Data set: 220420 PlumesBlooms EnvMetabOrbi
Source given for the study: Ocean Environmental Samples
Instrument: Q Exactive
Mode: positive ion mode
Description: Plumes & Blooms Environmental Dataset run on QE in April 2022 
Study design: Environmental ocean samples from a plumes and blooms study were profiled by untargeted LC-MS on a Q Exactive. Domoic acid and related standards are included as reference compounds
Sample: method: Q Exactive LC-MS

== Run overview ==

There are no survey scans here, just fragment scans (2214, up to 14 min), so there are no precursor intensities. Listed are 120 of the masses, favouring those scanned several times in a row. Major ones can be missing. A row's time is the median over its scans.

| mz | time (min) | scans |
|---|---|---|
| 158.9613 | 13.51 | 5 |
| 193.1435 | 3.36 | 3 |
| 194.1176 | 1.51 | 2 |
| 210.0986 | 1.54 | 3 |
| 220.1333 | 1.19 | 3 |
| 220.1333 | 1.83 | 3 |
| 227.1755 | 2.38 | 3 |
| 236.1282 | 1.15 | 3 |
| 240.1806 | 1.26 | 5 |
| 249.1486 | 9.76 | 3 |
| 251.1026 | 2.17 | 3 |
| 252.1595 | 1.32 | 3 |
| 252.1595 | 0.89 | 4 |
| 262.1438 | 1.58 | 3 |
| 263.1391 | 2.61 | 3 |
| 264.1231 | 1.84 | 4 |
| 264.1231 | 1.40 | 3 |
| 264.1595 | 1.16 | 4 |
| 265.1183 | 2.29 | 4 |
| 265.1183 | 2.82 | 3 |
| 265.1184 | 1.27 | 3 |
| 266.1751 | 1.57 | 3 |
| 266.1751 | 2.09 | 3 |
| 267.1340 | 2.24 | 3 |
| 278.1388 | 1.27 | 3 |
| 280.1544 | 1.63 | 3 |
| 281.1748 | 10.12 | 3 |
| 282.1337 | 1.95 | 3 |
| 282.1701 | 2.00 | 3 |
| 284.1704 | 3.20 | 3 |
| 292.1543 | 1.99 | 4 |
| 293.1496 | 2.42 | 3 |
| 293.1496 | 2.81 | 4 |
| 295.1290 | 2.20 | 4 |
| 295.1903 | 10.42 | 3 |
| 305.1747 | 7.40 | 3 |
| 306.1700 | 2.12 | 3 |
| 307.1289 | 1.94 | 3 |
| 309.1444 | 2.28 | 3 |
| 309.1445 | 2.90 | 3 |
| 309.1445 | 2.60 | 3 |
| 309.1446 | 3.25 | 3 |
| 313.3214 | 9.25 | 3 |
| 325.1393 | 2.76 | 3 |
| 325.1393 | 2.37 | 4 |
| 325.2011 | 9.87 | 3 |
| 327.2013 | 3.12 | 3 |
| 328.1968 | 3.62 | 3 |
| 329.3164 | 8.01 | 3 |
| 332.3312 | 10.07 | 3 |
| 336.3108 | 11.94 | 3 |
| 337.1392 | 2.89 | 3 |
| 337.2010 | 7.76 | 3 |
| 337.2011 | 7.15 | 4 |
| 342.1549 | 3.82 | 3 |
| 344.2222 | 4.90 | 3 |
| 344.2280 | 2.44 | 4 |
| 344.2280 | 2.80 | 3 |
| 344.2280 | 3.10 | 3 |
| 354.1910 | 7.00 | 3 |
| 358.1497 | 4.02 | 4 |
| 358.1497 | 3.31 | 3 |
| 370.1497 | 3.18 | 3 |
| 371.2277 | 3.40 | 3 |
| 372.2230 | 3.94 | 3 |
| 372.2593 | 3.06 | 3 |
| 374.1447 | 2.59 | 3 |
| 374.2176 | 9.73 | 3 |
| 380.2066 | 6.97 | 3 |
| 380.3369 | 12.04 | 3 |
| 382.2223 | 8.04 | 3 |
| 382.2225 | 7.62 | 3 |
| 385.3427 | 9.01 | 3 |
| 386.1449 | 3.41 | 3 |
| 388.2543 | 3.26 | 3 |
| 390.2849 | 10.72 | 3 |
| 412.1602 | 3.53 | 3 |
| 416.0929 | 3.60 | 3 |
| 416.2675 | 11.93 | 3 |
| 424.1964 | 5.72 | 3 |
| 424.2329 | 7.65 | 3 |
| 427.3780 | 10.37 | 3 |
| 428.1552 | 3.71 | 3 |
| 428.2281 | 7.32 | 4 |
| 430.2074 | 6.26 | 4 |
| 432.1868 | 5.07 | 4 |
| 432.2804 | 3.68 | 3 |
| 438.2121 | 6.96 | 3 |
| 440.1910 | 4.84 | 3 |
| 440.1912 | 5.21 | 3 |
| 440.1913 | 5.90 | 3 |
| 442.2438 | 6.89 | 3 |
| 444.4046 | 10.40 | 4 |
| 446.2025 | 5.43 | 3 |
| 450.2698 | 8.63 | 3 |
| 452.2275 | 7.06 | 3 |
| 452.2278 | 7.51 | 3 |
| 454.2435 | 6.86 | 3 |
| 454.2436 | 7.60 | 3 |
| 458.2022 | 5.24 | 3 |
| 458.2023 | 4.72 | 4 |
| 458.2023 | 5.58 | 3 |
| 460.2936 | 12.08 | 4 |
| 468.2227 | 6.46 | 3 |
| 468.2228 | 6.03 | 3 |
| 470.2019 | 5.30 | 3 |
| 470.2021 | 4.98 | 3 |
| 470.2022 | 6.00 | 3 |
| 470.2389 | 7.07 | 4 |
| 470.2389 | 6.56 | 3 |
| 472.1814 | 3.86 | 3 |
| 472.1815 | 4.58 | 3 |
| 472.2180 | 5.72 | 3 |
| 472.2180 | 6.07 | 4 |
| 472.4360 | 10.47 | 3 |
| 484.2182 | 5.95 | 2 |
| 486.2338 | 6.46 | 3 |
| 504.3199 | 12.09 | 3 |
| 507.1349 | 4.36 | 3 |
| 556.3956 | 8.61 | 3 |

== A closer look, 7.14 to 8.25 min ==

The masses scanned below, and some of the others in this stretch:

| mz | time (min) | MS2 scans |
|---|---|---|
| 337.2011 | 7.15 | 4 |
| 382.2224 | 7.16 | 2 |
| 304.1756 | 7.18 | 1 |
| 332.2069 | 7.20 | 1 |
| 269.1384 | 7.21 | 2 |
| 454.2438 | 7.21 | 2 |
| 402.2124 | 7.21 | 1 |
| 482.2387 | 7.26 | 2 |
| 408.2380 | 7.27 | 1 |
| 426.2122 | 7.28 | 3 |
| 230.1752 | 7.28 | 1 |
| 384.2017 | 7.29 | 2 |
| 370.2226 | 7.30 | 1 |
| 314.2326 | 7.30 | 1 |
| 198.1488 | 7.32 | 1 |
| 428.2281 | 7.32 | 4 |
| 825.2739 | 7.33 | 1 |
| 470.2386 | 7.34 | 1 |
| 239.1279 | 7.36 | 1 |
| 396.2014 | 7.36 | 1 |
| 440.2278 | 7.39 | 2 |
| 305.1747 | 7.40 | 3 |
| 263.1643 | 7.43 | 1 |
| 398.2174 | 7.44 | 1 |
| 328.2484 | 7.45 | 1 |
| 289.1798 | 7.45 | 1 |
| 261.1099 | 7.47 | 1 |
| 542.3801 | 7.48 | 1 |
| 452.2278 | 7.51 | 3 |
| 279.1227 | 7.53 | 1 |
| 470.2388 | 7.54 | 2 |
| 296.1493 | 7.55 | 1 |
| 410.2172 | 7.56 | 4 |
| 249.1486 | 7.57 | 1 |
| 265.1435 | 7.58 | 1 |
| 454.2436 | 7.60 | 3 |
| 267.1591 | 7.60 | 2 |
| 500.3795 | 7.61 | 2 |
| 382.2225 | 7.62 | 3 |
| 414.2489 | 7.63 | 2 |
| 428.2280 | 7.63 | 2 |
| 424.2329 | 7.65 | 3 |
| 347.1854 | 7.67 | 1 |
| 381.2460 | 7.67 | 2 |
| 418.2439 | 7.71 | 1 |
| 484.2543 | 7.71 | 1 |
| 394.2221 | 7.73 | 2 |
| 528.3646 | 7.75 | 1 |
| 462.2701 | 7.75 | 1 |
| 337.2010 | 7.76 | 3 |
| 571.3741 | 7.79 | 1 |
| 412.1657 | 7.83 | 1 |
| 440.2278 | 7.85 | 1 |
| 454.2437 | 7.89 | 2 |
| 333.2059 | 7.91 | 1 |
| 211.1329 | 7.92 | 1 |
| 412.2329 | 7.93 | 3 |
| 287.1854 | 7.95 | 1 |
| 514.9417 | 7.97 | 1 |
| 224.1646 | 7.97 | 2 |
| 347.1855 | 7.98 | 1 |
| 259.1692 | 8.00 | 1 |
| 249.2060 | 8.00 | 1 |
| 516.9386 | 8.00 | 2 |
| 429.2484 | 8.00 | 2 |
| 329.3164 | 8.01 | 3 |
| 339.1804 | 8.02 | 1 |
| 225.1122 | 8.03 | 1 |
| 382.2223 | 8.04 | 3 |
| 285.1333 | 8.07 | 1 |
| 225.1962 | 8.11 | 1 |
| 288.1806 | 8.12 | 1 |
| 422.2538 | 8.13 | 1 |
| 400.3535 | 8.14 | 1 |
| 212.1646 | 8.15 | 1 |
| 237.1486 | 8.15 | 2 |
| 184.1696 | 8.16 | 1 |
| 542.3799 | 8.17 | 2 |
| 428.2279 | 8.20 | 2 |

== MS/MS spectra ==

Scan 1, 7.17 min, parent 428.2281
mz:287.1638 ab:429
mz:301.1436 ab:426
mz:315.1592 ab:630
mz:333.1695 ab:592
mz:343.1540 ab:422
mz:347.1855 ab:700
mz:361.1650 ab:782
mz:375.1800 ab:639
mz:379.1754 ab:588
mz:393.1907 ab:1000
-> Likely formula C21H30O8 ([M+NH4]+, ion C21H34NO8+). (p = 0.96).
Annotated peaks:
m/z 393.1907 C21H29O7+ loss of H2O + NH3
m/z 379.1754 C20H27O7+
m/z 375.1800 C21H27O6+ loss of 2 H2O + NH3
m/z 361.1650 C20H25O6+
m/z 347.1855 C20H27O5+
m/z 343.1540 C20H23O5+
m/z 333.1695 C19H25O5+
m/z 315.1592 C19H23O4+
m/z 301.1436 C18H21O4+
m/z 287.1638 C18H23O3+

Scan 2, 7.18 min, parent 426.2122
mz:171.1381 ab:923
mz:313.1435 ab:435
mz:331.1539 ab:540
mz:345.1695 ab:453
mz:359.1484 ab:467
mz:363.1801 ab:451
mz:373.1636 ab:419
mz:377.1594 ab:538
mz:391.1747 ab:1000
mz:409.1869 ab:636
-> Likely formula C21H28O8 ([M+NH4]+, ion C21H32NO8+). (p = 0.96).
Annotated peaks:
m/z 409.1869 C21H29O8+ loss of NH3
m/z 391.1747 C21H27O7+ loss of H2O + NH3
m/z 377.1594 C20H25O7+
m/z 363.1801 C20H27O6+ loss of CH5NO2
m/z 359.1484 C20H23O6+
m/z 345.1695 C20H25O5+
m/z 331.1539 C19H23O5+
m/z 313.1435 C19H21O4+
m/z 171.1381 C10H19O2+

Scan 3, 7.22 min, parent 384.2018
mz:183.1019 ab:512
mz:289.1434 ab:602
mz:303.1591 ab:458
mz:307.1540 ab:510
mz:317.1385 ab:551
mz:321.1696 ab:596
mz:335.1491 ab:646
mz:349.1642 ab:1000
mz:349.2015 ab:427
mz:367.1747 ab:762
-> Likely formula C19H26O7 ([M+NH4]+, ion C19H30NO7+). (p = 0.97).
Annotated peaks:
m/z 367.1747 C19H27O7+ loss of NH3
m/z 349.1642 C19H25O6+ loss of H2O + NH3
m/z 335.1491 C18H23O6+
m/z 321.1696 C18H25O5+ loss of CH5NO2
m/z 317.1385 C18H21O5+
m/z 307.1540 C17H23O5+ loss of C2H7NO2
m/z 303.1591 C18H23O4+
m/z 289.1434 C17H21O4+
m/z 183.1019 C10H15O3+

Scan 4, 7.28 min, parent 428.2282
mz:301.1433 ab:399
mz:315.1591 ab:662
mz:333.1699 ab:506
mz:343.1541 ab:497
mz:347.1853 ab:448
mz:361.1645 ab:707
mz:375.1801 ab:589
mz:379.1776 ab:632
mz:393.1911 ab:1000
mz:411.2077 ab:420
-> Likely formula C21H30O8 ([M+NH4]+, ion C21H34NO8+). (p = 0.97).
Annotated peaks:
m/z 393.1911 C21H29O7+ loss of H2O + NH3
m/z 375.1801 C21H27O6+ loss of 2 H2O + NH3
m/z 361.1645 C20H25O6+
m/z 347.1853 C20H27O5+
m/z 343.1541 C20H23O5+
m/z 333.1699 C19H25O5+
m/z 315.1591 C19H23O4+
m/z 301.1433 C18H21O4+

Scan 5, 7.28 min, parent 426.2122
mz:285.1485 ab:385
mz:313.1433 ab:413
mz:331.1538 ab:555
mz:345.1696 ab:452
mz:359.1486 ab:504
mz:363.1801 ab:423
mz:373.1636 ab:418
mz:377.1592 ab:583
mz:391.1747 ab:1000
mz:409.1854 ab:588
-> Likely formula C21H28O8 ([M+NH4]+, ion C21H32NO8+). (p = 0.97).
Annotated peaks:
m/z 409.1854 C21H29O8+ loss of NH3
m/z 391.1747 C21H27O7+ loss of H2O + NH3
m/z 377.1592 C20H25O7+
m/z 363.1801 C20H27O6+ loss of CH5NO2
m/z 359.1486 C20H23O6+
m/z 345.1696 C20H25O5+
m/z 331.1538 C19H23O5+
m/z 313.1433 C19H21O4+
m/z 285.1485 C18H21O3+

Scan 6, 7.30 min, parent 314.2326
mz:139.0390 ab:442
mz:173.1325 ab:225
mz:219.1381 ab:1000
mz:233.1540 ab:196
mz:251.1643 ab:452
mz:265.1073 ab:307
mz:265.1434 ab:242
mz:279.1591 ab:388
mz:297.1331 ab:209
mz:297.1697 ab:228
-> Likely formula C17H28O4 ([M+NH4]+, ion C17H32NO4+). Much of the strong signal is not assigned to this ion.

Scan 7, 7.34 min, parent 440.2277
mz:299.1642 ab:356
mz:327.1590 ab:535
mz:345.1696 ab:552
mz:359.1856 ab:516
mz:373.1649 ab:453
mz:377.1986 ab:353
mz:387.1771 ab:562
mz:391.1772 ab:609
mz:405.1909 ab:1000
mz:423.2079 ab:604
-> Ion formula C22H34NO8+; adduct and structure open. (p = 1.00).
Annotated peaks:
m/z 405.1909 C22H29O7+ loss of H2O + NH3
m/z 373.1649 C21H25O6+
m/z 359.1856 C21H27O5+
m/z 345.1696 C20H25O5+
m/z 327.1590 C20H23O4+
m/z 299.1642 C19H23O3+

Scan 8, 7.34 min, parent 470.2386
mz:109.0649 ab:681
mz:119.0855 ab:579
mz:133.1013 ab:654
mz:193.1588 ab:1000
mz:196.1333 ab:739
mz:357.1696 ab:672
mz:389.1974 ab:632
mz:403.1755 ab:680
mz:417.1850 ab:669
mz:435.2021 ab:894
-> Ion formula C23H36NO9+; adduct and structure open. (p = 1.00).
Annotated peaks:
m/z 435.2021 C23H31O8+ loss of H2O + NH3
m/z 403.1755 C22H27O7+
m/z 357.1696 C21H25O5+
m/z 196.1333 C11H18NO2+
m/z 193.1588 C13H21O+
m/z 133.1013 C10H13+
m/z 119.0855 C9H11+
m/z 109.0649 C7H9O+

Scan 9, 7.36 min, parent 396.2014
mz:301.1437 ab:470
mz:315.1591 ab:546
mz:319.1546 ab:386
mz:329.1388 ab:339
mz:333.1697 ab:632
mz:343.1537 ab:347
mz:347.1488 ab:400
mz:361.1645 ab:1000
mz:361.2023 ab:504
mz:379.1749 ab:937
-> Likely formula C20H26O7 ([M+NH4]+, ion C20H30NO7+). (p = 0.94).
Annotated peaks:
m/z 379.1749 C20H27O7+ loss of NH3
m/z 361.1645 C20H25O6+ loss of H2O + NH3
m/z 347.1488 C19H23O6+
m/z 343.1537 C20H23O5+ loss of 2 H2O + NH3
m/z 333.1697 C19H25O5+ loss of CH5NO2
m/z 329.1388 C19H21O5+
m/z 319.1546 C18H23O5+ loss of C2H7NO2
m/z 315.1591 C19H23O4+
m/z 301.1437 C18H21O4+

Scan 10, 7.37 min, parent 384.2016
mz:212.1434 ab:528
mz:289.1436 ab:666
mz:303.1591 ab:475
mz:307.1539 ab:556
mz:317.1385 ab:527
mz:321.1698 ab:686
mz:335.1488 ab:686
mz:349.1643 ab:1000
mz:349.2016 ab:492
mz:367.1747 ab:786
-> Likely formula C19H26O7 ([M+NH4]+, ion C19H30NO7+). (p = 0.97).
Annotated peaks:
m/z 367.1747 C19H27O7+ loss of NH3
m/z 349.1643 C19H25O6+ loss of H2O + NH3
m/z 335.1488 C18H23O6+
m/z 321.1698 C18H25O5+ loss of CH5NO2
m/z 317.1385 C18H21O5+
m/z 307.1539 C17H23O5+ loss of C2H7NO2
m/z 303.1591 C18H23O4+
m/z 289.1436 C17H21O4+

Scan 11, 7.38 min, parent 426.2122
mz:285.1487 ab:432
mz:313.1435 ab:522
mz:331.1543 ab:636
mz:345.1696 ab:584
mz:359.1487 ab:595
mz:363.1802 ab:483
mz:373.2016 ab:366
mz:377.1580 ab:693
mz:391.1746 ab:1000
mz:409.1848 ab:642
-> Likely formula C21H28O8 ([M+NH4]+, ion C21H32NO8+). (p = 0.98).
Annotated peaks:
m/z 409.1848 C21H29O8+ loss of NH3
m/z 391.1746 C21H27O7+ loss of H2O + NH3
m/z 363.1802 C20H27O6+ loss of CH5NO2
m/z 359.1487 C20H23O6+
m/z 345.1696 C20H25O5+
m/z 331.1543 C19H23O5+
m/z 313.1435 C19H21O4+
m/z 285.1487 C18H21O3+

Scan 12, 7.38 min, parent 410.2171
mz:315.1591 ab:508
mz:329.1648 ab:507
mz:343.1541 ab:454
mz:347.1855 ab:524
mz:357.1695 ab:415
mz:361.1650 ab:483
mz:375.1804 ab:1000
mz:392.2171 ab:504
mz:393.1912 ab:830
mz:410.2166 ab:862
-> Likely formula C21H28O7 ([M+NH4]+, ion C21H32NO7+). (p = 0.93).
Annotated peaks:
m/z 410.2166 precursor
m/z 393.1912 C21H29O7+ loss of NH3
m/z 375.1804 C21H27O6+ loss of H2O + NH3
m/z 361.1650 C20H25O6+
m/z 357.1695 C21H25O5+ loss of 2 H2O + NH3
m/z 347.1855 C20H27O5+ loss of CH5NO2
m/z 343.1541 C20H23O5+
m/z 315.1591 C19H23O4+

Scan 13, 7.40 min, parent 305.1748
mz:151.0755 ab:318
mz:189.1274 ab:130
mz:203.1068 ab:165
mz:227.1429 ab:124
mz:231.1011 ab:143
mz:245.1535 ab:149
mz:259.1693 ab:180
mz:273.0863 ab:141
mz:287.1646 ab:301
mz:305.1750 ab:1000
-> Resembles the [M+H]+ spectrum of parthenolide (C=C1C(=O)OC2C1CCC(C)=CCCC1(C)OC21, m/z 249.1485); the precursor differs by +C3H4O. Likely C18H24O4, observed as [M+H]+. The link is tentative.
Annotated peaks:
m/z 305.1750 precursor
m/z 287.1646 C18H23O3+ loss of H2O
m/z 259.1693 C17H23O2+ loss of CH2O2
m/z 245.1535 C16H21O2+ loss of C2H4O2
m/z 231.1011 C14H15O3+ loss of C4H10O
m/z 227.1429 C16H19O+ loss of C2H6O3
m/z 203.1068 C13H15O2+
m/z 189.1274 C13H17O+
m/z 151.0755 C9H11O2+

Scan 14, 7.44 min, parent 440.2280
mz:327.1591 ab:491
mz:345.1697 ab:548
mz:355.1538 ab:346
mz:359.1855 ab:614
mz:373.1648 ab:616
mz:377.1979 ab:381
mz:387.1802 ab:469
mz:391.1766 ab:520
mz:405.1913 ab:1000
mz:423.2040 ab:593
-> Likely formula C22H30O8 ([M+NH4]+, ion C22H34NO8+). (p = 0.96).
Annotated peaks:
m/z 405.1913 C22H29O7+ loss of H2O + NH3
m/z 387.1802 C22H27O6+ loss of 2 H2O + NH3
m/z 373.1648 C21H25O6+
m/z 359.1855 C21H27O5+
m/z 355.1538 C21H23O5+
m/z 345.1697 C20H25O5+
m/z 327.1591 C20H23O4+

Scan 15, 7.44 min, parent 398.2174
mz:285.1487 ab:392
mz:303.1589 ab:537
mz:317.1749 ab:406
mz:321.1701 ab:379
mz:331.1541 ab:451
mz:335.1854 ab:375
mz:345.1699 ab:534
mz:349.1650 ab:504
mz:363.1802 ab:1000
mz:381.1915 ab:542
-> Likely formula C20H28O7 ([M+NH4]+, ion C20H32NO7+). (p = 0.97).
Annotated peaks:
m/z 381.1915 C20H29O7+ loss of NH3
m/z 363.1802 C20H27O6+ loss of H2O + NH3
m/z 349.1650 C19H25O6+
m/z 345.1699 C20H25O5+ loss of 2 H2O + NH3
m/z 335.1854 C19H27O5+ loss of CH5NO2
m/z 331.1541 C19H23O5+
m/z 321.1701 C18H25O5+ loss of C2H7NO2
m/z 317.1749 C19H25O4+
m/z 303.1589 C18H23O4+
m/z 285.1487 C18H21O3+

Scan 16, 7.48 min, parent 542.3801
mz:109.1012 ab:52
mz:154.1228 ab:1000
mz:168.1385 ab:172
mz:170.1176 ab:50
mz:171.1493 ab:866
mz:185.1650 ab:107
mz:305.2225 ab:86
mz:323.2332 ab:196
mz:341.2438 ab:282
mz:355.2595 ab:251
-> Tentative composition C28H52N3O7+. (p = 0.76).
Annotated peaks:
m/z 355.2595 C19H35N2O4+
m/z 341.2438 C18H33N2O4+
m/z 323.2332 C18H31N2O3+
m/z 305.2225 C18H29N2O2+
m/z 185.1650 C10H21N2O+
m/z 171.1493 C9H19N2O+
m/z 170.1176 C9H16NO2+
m/z 168.1385 C10H18NO+
m/z 154.1228 C9H16NO+
m/z 109.1012 C8H13+

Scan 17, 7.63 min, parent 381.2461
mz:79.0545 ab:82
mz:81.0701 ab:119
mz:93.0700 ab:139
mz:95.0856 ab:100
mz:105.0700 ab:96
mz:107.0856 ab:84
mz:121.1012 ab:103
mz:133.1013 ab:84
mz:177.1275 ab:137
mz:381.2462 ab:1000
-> Small ions: 133.1013 C10H13+, 121.1012 C9H13+, 107.0856 C8H11+, 105.0700 C8H9+, 95.0856 C7H11+, 93.0700 C7H9+, 81.0701 C6H9+, 79.0545 C6H7+. Tentative formulas, best first: C22H37O3S+, score 0.29. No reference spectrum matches.

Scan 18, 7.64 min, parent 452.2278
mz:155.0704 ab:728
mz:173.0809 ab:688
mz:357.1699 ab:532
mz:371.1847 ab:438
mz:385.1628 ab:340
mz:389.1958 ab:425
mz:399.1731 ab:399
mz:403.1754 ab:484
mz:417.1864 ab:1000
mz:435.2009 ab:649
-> Ion formula C23H34NO8+; adduct and structure open. (p = 1.00).
Annotated peaks:
m/z 435.2009 C23H31O8+ loss of NH3
m/z 403.1754 C22H27O7+
m/z 389.1958 C22H29O6+ loss of CH5NO2
m/z 371.1847 C22H27O5+
m/z 357.1699 C21H25O5+
m/z 173.0809 C8H13O4+
m/z 155.0704 C8H11O3+

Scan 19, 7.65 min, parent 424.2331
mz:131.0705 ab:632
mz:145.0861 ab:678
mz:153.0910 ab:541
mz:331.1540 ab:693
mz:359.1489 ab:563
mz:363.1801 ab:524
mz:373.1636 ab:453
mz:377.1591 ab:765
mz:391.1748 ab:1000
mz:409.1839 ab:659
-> Likely formula C22H30O7 ([M+NH4]+, ion C22H34NO7+). (p = 0.79).
Annotated peaks:
m/z 363.1801 C20H27O6+ loss of C2H7NO
m/z 331.1540 C19H23O5+
m/z 153.0910 C9H13O2+
m/z 145.0861 C7H13O3+
m/z 131.0705 C6H11O3+

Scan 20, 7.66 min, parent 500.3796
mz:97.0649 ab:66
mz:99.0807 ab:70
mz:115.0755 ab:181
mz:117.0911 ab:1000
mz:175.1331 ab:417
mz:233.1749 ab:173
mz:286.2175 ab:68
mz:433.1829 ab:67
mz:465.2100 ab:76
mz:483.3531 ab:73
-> Likely PPG (8), CC(O)COC(C)COC(C)COC(C)COC(C)COC(C)COC(C)COC(C)CO (C24H50O9, [M+NH4]+). (p = 0.71). Class: Organooxygen compounds.
Ranked candidates for C24H50O9 [M+NH4]+:
PPG (8), CC(O)COC(C)COC(C)COC(C)COC(C)COC(C)COC(C)COC(C)CO: 0.71
OCCCOCCCOCCCOCCCOCCCOCCCOCCCOCCCO: 0.05
CC(O)COC(C)COC(C)COC(C)COCC(C)OCC(C)OCC(C)OCC(C)O: 0.04
none of these: 0.20
Annotated peaks:
m/z 483.3531 C24H51O9+ loss of NH3
m/z 233.1749 C12H25O4+
m/z 175.1331 C9H19O3+
m/z 117.0911 C6H13O2+
m/z 115.0755 C6H11O2+
m/z 99.0807 C6H11O+
m/z 97.0649 C6H9O+

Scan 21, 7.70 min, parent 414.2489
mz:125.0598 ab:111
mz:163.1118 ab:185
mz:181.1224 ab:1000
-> Likely formula C21H32O7 ([M+NH4]+, ion C21H36NO7+). (p = 0.75).
Annotated peaks:
m/z 181.1224 C11H17O2+
m/z 163.1118 C11H15O+
m/z 125.0598 C7H9O2+

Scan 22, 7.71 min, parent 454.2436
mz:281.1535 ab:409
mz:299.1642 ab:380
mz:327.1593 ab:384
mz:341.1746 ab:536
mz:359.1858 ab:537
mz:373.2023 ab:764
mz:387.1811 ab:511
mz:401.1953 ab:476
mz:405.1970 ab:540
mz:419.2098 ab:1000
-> Likely formula C23H32O8 ([M+NH4]+, ion C23H36NO8+). (p = 0.96).
Annotated peaks:
m/z 401.1953 C23H29O6+ loss of 2 H2O + NH3
m/z 387.1811 C22H27O6+
m/z 373.2023 C22H29O5+
m/z 359.1858 C21H27O5+
m/z 341.1746 C21H25O4+
m/z 327.1593 C20H23O4+

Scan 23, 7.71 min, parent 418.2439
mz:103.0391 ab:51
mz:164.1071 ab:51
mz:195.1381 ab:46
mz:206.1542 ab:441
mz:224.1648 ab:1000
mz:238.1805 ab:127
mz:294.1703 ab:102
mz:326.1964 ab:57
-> Tentative composition C20H36NO8+. (p = 0.74).
Annotated peaks:
m/z 326.1964 C17H28NO5+ loss of C3H8O3
m/z 238.1805 C14H24NO2+
m/z 224.1648 C13H22NO2+
m/z 206.1542 C13H20NO+
m/z 195.1381 C12H19O2+
m/z 164.1071 C10H14NO+
m/z 103.0391 C4H7O3+

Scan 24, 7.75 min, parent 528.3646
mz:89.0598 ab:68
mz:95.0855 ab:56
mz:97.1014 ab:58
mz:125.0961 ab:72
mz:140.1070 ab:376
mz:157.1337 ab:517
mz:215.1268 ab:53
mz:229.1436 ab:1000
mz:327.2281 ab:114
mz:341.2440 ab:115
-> Small ions: 157.1337 C8H17N2O+, 140.1070 C8H14NO+, 125.0961 C8H13O+, 97.1014 C7H13+, 95.0855 C7H11+, 89.0598 C4H9O2+. Tentative formulas, best first: C27H50N3O7+, score 0.26. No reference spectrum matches.

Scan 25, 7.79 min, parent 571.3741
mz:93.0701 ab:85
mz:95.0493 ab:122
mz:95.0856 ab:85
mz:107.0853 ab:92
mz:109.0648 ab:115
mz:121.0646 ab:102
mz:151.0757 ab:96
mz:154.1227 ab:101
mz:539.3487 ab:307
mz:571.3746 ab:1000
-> Tentative composition C33H51N2O6+. (p = 0.59).
Annotated peaks:
m/z 571.3746 precursor
m/z 539.3487 C32H47N2O5+ loss of CH4O
m/z 154.1227 C9H16NO+
m/z 151.0757 C9H11O2+
m/z 121.0646 C8H9O+
m/z 109.0648 C7H9O+
m/z 107.0853 C8H11+
m/z 95.0856 C7H11+
m/z 95.0493 C6H7O+
m/z 93.0701 C7H9+

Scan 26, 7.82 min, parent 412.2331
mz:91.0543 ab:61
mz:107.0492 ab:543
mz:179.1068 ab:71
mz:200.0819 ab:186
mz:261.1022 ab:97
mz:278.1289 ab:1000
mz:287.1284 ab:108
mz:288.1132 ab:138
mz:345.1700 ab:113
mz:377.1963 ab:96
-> Ion formula C21H34NO7+; adduct and structure open. This scan alone may not settle the call.

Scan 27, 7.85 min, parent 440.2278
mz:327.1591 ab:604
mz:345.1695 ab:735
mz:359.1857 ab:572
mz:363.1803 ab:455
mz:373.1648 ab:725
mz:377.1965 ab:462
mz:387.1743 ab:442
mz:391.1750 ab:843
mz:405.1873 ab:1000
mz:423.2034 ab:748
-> Likely formula C22H30O8 ([M+NH4]+, ion C22H34NO8+). (p = 0.96).
Annotated peaks:
m/z 391.1750 C21H27O7+
m/z 377.1965 C21H29O6+ loss of CH5NO2
m/z 373.1648 C21H25O6+
m/z 363.1803 C20H27O6+ loss of C2H7NO2
m/z 359.1857 C21H27O5+
m/z 345.1695 C20H25O5+
m/z 327.1591 C20H23O4+

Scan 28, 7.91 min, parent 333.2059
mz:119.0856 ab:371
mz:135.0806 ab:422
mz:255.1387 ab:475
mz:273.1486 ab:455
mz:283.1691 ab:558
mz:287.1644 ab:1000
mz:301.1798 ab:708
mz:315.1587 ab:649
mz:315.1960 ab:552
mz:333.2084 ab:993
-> Neutral losses: H2O to 315.1960, CH4O to 301.1798, C2H6O to 287.1644. Small ions: 135.0806 C9H11O+, 119.0856 C9H11+. Formula: undetermined. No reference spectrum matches.

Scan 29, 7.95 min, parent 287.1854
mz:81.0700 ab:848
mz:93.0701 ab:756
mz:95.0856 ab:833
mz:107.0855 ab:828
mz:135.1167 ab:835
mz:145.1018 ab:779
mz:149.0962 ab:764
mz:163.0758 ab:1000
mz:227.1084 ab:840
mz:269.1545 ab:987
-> Likely formula C15H26O5 ([M+H]+, ion C15H27O5+). This scan alone may not settle the call. (p = 0.89).
Ranked candidates for C15H26O5 [M+H]+:
4-oxopentadecanedioic acid, O=C(O)CCCCCCCCCCC(=O)CCC(=O)O: 0.30
none of these: 0.70
Annotated peaks:
m/z 149.0962 C10H13O+
m/z 145.1018 C11H13+
m/z 135.1167 C10H15+
m/z 107.0855 C8H11+
m/z 95.0856 C7H11+
m/z 93.0701 C7H9+
m/z 81.0700 C6H9+

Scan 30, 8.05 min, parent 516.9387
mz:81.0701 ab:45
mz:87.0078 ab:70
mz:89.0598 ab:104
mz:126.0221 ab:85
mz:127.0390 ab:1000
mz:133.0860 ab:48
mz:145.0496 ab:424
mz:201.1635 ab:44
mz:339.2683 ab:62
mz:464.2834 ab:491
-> Small ions: 145.0496 C6H9O4+, 127.0390 C6H7O3+, 89.0598 C4H9O2+, 87.0078 C3H3O3+. Formula: undetermined. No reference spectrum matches.

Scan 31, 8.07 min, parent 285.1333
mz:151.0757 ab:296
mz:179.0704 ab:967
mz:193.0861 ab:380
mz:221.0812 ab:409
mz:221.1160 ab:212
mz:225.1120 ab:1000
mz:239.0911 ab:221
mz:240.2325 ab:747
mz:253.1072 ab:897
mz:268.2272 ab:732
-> Likely formula C14H20O6 ([M+H]+, ion C14H21O6+). (p = 0.84).
Annotated peaks:
m/z 253.1072 C13H17O5+ loss of CH4O
m/z 239.0911 C12H15O5+ loss of C2H6O
m/z 225.1120 C12H17O4+ loss of C2H4O2
m/z 221.0812 C12H13O4+
m/z 193.0861 C11H13O3+ loss of C3H8O3
m/z 179.0704 C10H11O3+
m/z 151.0757 C9H11O2+

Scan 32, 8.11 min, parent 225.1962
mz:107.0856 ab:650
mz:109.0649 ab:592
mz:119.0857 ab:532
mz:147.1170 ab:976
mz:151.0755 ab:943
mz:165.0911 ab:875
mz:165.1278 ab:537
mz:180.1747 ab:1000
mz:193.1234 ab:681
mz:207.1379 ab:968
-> Ion formula C13H25N2O+; adduct and structure open. This scan alone may not settle the call. (p = 0.96).
Annotated peaks:
m/z 180.1747 C12H22N+ loss of CH3NO
m/z 165.1278 C11H17O+ loss of C2H8N2
m/z 147.1170 C11H15+
m/z 119.0857 C9H11+
m/z 109.0649 C7H9O+
m/z 107.0856 C8H11+

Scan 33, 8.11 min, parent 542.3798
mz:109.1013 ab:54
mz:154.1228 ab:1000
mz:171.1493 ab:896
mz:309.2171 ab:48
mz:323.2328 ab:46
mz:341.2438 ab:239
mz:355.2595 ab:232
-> Tentative composition C28H52N3O7+. (p = 0.76).
Annotated peaks:
m/z 355.2595 C19H35N2O4+
m/z 341.2438 C18H33N2O4+
m/z 323.2328 C18H31N2O3+
m/z 309.2171 C17H29N2O3+
m/z 171.1493 C9H19N2O+
m/z 154.1228 C9H16NO+
m/z 109.1013 C8H13+

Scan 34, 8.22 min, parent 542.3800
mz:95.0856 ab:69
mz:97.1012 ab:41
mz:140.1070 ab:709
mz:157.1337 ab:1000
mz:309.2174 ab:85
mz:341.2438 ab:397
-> Likely formula C28H51N3O7 ([M+H]+, ion C28H52N3O7+). (p = 0.71).
Annotated peaks:
m/z 341.2438 C18H33N2O4+
m/z 309.2174 C17H29N2O3+
m/z 157.1337 C8H17N2O+
m/z 140.1070 C8H14NO+
m/z 97.1012 C7H13+
m/z 95.0856 C7H11+

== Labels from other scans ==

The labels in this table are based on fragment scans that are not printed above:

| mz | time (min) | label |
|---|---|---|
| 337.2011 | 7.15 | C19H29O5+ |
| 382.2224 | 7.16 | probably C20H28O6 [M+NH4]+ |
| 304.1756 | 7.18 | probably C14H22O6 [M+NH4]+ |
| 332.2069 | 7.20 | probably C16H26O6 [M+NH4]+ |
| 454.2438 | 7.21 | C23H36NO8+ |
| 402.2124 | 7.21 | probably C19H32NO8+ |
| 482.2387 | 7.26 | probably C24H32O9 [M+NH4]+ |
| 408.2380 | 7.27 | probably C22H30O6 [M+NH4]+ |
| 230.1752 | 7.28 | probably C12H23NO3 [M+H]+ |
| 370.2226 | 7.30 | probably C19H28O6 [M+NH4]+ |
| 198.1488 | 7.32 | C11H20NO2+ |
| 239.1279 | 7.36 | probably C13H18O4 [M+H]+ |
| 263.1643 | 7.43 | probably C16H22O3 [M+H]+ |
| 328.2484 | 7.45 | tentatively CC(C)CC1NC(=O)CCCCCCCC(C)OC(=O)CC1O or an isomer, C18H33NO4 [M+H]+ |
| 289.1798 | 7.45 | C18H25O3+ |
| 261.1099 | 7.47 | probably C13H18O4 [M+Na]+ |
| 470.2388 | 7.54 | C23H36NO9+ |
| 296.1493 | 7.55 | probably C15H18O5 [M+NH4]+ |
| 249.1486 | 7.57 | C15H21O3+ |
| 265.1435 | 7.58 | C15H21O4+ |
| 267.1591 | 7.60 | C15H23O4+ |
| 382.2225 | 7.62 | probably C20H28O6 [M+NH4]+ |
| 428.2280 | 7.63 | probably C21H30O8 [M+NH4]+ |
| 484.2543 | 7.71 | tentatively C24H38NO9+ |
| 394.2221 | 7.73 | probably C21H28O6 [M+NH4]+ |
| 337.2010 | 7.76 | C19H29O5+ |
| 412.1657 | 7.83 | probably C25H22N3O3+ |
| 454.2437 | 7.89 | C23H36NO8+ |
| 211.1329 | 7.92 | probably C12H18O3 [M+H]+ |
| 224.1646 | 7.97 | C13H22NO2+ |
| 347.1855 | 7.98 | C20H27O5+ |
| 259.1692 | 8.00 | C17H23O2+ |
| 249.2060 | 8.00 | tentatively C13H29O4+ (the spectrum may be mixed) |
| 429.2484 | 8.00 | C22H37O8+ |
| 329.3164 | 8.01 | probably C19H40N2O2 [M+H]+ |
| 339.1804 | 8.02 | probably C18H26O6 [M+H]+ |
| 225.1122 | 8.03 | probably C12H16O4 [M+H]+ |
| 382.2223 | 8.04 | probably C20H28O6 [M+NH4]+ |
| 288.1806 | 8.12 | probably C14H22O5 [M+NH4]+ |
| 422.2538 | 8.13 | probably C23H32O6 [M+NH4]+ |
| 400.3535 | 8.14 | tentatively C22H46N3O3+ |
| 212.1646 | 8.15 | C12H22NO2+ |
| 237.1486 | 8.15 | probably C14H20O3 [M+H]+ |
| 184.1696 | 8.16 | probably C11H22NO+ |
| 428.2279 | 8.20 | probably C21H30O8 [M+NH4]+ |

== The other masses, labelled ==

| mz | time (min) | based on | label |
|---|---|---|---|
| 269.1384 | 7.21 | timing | probably [M+H-H2O]+ of the molecule that gives 304.1756 (C14H22O6) |
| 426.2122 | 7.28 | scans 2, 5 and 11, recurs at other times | probably C21H28O8 [M+NH4]+ (perhaps background, or a peak's tail) |
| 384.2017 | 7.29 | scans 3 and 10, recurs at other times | probably C19H26O7 [M+NH4]+ (perhaps background, or a peak's tail) |
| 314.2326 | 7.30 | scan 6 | probably C17H28O4 [M+NH4]+ (the spectrum may be mixed) |
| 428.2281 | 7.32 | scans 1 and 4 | probably C21H30O8 [M+NH4]+ |
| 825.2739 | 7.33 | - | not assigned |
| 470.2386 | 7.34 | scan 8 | C23H36NO9+ |
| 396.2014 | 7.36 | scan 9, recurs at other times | probably C20H26O7 [M+NH4]+ (perhaps background, or a peak's tail) |
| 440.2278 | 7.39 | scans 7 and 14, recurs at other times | probably C22H30O8 [M+NH4]+ (perhaps background, or a peak's tail) |
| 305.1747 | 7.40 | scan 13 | probably C18H24O4 [M+H]+ |
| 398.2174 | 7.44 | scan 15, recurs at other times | probably C20H28O7 [M+NH4]+ (perhaps background, or a peak's tail) |
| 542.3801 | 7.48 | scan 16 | tentatively C28H52N3O7+ |
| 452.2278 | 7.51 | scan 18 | C23H34NO8+ |
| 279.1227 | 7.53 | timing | probably [M+H]+ of the molecule that gives 296.1493 (C15H18O5) |
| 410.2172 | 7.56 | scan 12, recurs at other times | probably C21H28O7 [M+NH4]+ (perhaps background, or a peak's tail) |
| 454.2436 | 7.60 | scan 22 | probably C23H32O8 [M+NH4]+ |
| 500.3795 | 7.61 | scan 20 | likely PPG (8), C24H50O9 [M+NH4]+, usually a lab contaminant |
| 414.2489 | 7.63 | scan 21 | probably C21H32O7 [M+NH4]+ |
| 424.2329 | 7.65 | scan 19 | probably C22H30O7 [M+NH4]+ |
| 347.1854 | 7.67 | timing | probably [M+H-H2O]+ of the molecule that gives 382.2225 (C20H28O6) |
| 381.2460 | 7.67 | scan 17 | not assigned |
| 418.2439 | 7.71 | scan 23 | tentatively C20H36NO8+ |
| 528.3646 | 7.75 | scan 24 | not assigned |
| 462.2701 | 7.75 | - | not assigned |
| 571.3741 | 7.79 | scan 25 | tentatively C33H51N2O6+ |
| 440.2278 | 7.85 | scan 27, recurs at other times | probably C22H30O8 [M+NH4]+ (perhaps background, or a peak's tail) |
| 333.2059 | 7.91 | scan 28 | not assigned |
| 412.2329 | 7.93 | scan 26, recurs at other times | probably C21H34NO7+ (perhaps background, or a peak's tail) |
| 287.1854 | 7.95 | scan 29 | probably C15H26O5 [M+H]+ |
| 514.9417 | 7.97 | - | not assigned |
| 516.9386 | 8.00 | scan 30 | not assigned |
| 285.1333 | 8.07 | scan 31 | probably C14H20O6 [M+H]+ |
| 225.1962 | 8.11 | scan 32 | probably C13H25N2O+ |
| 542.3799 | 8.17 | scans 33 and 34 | probably C28H51N3O7 [M+H]+ |

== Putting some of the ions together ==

- At 7.18 min, 2 masses probably come from one molecule, C14H22O6: 304.1756 [M+NH4]+ and 269.1384 [M+H-H2O]+.
- At 7.55 min, 2 masses probably come from one molecule, C15H18O5: 296.1493 [M+NH4]+ and 279.1227 [M+H]+.
- At 7.62 min, 2 masses probably come from one molecule, C20H28O6: 382.2225 [M+NH4]+ and 347.1854 [M+H-H2O]+.